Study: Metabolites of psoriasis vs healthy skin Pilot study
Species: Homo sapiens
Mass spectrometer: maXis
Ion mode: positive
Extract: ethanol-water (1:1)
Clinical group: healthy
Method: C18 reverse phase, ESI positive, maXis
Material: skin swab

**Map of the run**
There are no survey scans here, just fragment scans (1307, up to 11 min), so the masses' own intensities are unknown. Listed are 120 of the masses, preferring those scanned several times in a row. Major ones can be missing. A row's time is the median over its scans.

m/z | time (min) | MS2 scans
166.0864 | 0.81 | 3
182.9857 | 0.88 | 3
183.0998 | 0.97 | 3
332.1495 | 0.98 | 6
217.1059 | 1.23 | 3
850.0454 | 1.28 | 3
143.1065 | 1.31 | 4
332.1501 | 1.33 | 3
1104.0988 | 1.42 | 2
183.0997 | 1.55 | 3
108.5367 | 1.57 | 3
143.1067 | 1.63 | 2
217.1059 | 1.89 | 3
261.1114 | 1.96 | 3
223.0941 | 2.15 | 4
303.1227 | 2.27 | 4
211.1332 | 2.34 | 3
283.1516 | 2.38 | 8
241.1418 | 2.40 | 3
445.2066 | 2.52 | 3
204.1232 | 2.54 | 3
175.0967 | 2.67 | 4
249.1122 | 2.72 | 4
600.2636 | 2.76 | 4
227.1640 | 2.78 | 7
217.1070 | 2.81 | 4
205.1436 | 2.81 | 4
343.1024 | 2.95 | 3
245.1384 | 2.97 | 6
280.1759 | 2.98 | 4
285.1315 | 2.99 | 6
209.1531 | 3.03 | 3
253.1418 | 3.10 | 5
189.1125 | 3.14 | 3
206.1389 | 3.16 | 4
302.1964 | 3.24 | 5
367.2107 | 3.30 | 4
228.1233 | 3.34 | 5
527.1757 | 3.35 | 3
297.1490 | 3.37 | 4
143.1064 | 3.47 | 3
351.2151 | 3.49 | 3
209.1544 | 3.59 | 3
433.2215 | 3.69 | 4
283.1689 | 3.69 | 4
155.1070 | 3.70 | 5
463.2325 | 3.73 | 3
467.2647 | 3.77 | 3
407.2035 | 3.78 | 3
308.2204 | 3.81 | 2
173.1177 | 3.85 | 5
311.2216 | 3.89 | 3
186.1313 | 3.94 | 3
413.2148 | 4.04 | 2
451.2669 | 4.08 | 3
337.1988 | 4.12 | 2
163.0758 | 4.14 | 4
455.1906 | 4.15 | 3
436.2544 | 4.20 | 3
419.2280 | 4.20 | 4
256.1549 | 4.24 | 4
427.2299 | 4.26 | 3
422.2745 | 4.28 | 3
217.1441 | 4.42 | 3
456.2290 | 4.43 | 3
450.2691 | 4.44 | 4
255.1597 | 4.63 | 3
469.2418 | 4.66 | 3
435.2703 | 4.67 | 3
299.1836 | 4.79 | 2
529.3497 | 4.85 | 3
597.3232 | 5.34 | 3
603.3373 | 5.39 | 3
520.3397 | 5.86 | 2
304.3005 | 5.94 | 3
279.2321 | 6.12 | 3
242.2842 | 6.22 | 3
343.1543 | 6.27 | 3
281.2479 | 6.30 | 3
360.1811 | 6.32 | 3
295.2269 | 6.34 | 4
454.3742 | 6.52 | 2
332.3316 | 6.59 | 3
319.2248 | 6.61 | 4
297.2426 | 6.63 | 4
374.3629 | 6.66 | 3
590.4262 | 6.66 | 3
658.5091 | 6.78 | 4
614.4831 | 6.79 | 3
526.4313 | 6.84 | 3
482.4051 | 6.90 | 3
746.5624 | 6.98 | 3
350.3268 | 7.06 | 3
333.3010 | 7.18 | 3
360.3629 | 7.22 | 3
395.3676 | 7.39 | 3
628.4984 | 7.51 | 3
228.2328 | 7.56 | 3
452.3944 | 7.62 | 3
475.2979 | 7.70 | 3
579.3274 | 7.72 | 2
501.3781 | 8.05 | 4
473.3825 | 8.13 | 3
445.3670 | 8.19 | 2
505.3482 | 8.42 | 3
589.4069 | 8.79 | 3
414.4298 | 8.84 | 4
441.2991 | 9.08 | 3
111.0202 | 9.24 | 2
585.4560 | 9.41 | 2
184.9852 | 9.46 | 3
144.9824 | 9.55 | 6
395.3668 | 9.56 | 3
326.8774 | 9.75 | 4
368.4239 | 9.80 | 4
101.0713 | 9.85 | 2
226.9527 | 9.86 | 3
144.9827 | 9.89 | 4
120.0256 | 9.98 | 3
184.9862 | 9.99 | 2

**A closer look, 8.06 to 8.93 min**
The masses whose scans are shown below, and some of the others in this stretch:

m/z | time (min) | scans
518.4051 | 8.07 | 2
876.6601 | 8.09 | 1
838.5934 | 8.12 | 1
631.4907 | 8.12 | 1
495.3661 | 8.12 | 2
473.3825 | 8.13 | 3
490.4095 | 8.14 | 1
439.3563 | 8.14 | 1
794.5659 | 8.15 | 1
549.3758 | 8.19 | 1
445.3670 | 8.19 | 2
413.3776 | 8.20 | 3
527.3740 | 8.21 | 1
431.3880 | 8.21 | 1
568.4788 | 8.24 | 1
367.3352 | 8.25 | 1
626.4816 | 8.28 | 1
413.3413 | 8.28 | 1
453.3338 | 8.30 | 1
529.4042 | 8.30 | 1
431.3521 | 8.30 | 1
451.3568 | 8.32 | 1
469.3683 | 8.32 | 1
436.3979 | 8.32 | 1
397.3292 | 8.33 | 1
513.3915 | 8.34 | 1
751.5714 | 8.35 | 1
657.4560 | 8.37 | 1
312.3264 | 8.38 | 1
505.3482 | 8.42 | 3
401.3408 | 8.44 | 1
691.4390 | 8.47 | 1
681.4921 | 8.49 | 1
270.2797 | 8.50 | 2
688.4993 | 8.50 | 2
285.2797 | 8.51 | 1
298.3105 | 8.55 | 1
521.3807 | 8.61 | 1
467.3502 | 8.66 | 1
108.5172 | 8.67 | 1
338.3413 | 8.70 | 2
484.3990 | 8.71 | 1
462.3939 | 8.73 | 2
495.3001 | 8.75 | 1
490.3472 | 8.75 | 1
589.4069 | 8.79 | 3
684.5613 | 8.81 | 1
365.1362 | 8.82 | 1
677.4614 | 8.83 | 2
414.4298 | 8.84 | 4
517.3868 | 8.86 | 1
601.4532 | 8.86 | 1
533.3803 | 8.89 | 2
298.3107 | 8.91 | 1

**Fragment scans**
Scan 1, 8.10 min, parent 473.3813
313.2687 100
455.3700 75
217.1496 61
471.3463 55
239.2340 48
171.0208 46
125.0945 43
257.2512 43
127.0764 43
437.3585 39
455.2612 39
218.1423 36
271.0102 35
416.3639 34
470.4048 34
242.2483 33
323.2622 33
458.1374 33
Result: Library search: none. No formula scored well. Losses from the precursor: H2O to 455.3700, 2 H2O to 437.3585.

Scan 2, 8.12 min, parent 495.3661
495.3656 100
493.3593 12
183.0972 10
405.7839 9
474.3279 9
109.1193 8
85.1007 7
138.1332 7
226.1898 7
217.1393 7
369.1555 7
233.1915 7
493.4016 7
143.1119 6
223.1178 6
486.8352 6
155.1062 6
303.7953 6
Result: Composition C27H52NaO6+; not identified further. Another ion of the same compound would help confirm this.

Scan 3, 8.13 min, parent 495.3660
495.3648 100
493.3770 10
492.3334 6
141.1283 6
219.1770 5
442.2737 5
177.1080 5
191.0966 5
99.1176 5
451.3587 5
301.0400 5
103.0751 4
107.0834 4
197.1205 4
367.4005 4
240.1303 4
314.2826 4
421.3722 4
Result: Composition C27H52NaO6+; not identified further. Another ion of the same compound would help confirm this.

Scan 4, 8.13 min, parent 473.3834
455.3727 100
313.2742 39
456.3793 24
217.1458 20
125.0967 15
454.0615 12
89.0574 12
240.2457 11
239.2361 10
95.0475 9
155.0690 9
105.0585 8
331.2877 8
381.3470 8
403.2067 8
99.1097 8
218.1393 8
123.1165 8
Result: Best ion formula, uncertain: C27H53O6+.
Peak assignments: 123.1165 C9H15+; 125.0967 C8H13O+; 239.2361 C16H31O+; 313.2742 C19H37O3+; 455.3727 C27H51O5+ loss of H2O

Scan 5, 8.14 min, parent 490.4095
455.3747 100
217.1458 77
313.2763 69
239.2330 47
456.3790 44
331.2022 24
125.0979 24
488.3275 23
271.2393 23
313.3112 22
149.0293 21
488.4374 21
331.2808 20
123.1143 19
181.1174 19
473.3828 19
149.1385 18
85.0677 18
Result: Best ion formula, uncertain: C27H56NO6+. Another ion of the same compound would help confirm this. Some main peaks are unassigned, so the spectrum may be mixed.

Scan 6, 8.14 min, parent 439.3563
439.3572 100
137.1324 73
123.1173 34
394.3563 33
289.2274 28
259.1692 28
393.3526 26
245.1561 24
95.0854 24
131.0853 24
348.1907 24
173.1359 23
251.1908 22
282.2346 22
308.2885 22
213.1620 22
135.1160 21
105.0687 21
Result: Best ion formula, uncertain: C30H47O2+.

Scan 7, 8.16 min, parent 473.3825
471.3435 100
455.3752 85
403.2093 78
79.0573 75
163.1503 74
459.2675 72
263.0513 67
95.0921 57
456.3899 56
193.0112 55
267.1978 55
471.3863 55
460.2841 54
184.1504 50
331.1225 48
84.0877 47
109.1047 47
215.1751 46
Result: Composition C27H53O6+; not identified further. This scan alone may not settle the call. Some main peaks are unassigned, so the spectrum may be mixed.

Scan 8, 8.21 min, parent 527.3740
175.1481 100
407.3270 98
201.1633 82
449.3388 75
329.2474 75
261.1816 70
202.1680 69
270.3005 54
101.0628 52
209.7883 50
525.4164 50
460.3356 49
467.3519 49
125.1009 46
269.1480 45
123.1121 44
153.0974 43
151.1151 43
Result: Composition C33H51O5+; not identified further. Some main peaks are unassigned, so the spectrum may be mixed.

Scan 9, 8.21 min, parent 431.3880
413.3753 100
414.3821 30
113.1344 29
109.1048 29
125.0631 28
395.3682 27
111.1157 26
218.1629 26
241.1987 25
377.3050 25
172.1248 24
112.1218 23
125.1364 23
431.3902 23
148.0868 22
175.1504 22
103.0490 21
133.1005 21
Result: Best ion formula, uncertain: C29H51O2+. Some main peaks are unassigned, so the spectrum may be mixed.

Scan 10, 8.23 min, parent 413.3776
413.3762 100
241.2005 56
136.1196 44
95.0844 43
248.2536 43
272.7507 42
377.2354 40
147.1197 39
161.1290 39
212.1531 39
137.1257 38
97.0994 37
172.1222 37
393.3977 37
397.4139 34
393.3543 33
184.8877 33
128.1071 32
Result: Best ion formula, uncertain: C29H49O+. Some main peaks are unassigned, so the spectrum may be mixed.

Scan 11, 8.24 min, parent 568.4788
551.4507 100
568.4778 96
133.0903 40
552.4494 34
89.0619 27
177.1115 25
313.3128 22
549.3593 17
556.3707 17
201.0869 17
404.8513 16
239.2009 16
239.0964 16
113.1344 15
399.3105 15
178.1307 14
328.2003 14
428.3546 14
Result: C30H66NO8+; most likely C30H62O8 as [M+NH4]+. No structure assigned.

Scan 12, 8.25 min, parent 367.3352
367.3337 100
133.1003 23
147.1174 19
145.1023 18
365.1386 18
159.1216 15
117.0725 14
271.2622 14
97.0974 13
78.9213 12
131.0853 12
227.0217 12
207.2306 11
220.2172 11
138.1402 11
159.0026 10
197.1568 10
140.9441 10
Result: Best ion formula, uncertain: C27H43+. This scan alone may not settle the call.

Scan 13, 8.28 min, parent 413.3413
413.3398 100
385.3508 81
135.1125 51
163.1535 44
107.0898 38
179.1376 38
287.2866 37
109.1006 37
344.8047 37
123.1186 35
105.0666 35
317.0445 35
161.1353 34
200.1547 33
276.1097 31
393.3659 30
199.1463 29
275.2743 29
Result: Best ion formula, uncertain: C28H45O2+. Some main peaks are unassigned, so the spectrum may be mixed.

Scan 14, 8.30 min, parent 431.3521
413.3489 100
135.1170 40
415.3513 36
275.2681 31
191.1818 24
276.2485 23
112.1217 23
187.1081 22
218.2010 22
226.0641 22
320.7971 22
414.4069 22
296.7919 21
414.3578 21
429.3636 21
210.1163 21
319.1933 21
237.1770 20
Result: Best ion formula, uncertain: C28H47O3+. Some main peaks are unassigned, so the spectrum may be mixed.

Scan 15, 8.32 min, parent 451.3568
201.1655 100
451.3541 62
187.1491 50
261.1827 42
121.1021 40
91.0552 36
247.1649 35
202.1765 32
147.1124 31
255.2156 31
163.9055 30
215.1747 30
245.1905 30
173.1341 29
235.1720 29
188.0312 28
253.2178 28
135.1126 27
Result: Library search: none. No formula scored well. Low-mass fragments fit 147.1124 C6H15N2O2+, 135.1126 C5H15N2O2+.

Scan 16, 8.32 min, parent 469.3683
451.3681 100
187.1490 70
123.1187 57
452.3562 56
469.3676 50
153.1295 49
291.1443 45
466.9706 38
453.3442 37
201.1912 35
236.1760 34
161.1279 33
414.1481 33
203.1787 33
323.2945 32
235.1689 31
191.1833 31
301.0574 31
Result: Best ion formula, uncertain: C31H49O3+. Some main peaks are unassigned, so the spectrum may be mixed.

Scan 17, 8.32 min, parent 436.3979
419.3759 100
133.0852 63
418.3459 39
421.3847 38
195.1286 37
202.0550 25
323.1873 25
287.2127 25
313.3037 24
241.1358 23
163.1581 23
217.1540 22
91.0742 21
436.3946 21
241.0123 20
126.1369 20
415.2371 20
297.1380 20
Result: Best ion formula, uncertain: C24H54NO5+. This scan alone may not settle the call. Some main peaks are unassigned, so the spectrum may be mixed.

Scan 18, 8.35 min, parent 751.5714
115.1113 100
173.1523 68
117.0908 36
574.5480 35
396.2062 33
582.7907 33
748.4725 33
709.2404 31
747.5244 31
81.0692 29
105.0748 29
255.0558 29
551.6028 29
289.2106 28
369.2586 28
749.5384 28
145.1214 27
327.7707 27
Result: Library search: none. No formula scored well. Low-mass fragments fit 117.0908 C6H13O2+, 81.0692 C6H9+.

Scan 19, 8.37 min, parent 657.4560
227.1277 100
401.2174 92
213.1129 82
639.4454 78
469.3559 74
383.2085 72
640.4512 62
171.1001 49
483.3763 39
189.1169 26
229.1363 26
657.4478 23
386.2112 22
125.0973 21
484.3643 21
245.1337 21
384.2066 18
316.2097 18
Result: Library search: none. No formula scored well. Losses from the precursor: H2O to 639.4454.

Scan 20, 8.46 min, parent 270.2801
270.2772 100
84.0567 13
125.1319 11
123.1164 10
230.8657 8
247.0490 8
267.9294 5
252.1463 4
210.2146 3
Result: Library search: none. Tentative formulas, best first: C17H36NO+, score 0.61. The first would be C17H35NO as [M+H]+. Assuming C17H36NO+: assigned ions: 125.1319 C9H17+, 123.1164 C9H15+.

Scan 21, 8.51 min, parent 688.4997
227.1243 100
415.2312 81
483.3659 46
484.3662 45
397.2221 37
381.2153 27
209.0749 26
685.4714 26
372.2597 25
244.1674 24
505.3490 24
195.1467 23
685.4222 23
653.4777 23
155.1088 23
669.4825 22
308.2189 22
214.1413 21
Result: Composition C37H70NO10+; not identified further. This scan alone may not settle the call.

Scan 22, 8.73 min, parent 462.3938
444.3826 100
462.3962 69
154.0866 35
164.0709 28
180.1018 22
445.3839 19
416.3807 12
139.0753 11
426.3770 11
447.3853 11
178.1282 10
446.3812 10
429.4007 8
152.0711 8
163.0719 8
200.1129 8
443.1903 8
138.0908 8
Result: Best ion formula, uncertain: C29H52NO3+. Estimated probability 0.59.
Peak assignments: 138.0908 C8H12NO+; 139.0753 C8H11O2+; 152.0711 C8H10NO2+; 154.0866 C8H12NO2+; 164.0709 C9H10NO2+; 180.1018 C10H14NO2+; 444.3826 C29H50NO2+ loss of H2O; 462.3962 C29H52NO3+ precursor

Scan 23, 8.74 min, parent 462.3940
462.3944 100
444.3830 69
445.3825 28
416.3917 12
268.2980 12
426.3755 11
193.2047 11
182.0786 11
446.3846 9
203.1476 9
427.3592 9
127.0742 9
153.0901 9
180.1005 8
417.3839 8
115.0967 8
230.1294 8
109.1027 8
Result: Best ion formula, uncertain: C29H52NO3+.

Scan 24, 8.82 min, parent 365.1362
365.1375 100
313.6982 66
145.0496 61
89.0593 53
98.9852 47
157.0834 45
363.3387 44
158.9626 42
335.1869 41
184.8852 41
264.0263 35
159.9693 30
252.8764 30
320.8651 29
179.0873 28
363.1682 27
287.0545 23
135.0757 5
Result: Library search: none. No formula scored well. Low-mass fragments fit 145.0496 C6H9O4+, 89.0593 C4H9O2+.

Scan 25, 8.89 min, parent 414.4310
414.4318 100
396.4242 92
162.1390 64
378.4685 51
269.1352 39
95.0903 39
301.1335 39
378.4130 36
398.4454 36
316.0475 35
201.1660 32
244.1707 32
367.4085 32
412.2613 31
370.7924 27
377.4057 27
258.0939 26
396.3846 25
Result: Best ion formula, uncertain: C26H56NO2+.

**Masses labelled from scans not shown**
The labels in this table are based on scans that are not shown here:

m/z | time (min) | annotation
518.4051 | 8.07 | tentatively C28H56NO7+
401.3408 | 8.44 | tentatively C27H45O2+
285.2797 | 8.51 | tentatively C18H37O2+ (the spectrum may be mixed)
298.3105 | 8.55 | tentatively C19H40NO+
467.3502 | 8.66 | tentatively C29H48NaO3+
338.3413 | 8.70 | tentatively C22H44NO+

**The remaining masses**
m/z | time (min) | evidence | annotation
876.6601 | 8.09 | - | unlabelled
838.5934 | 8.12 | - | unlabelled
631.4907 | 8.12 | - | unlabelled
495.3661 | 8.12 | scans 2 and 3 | probably C27H52NaO6+
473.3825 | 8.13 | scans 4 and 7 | tentatively C27H53O6+
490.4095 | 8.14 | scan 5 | tentatively C27H56NO6+ (the spectrum may be mixed)
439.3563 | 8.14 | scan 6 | tentatively C30H47O2+
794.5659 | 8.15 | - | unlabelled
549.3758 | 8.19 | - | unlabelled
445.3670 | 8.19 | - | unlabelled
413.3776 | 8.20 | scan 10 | tentatively C29H49O+ (the spectrum may be mixed)
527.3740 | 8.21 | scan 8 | probably C33H51O5+ (the spectrum may be mixed)
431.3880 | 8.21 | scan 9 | tentatively C29H51O2+ (the spectrum may be mixed)
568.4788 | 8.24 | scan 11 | probably C30H62O8 [M+NH4]+
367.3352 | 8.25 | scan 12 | tentatively C27H43+
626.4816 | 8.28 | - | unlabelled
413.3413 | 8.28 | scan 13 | tentatively C28H45O2+ (the spectrum may be mixed)
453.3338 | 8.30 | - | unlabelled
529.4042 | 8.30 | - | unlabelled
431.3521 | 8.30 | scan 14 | tentatively C28H47O3+ (the spectrum may be mixed)
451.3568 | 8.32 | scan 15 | unlabelled
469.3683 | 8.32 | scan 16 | tentatively C31H49O3+ (the spectrum may be mixed)
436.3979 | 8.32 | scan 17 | tentatively C24H54NO5+ (the spectrum may be mixed)
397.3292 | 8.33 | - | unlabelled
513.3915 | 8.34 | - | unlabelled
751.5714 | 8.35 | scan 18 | unlabelled
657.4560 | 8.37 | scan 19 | unlabelled
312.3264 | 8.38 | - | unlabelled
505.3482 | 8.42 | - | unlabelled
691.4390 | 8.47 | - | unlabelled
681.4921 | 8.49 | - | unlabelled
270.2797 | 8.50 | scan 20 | unlabelled
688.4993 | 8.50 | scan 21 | probably C37H70NO10+
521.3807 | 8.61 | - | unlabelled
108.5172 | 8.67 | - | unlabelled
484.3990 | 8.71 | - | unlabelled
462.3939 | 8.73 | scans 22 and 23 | tentatively C29H52NO3+
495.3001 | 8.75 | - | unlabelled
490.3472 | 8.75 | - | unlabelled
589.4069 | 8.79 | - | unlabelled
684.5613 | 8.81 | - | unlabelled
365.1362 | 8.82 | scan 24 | unlabelled
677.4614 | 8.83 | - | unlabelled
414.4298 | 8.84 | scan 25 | tentatively C26H56NO2+
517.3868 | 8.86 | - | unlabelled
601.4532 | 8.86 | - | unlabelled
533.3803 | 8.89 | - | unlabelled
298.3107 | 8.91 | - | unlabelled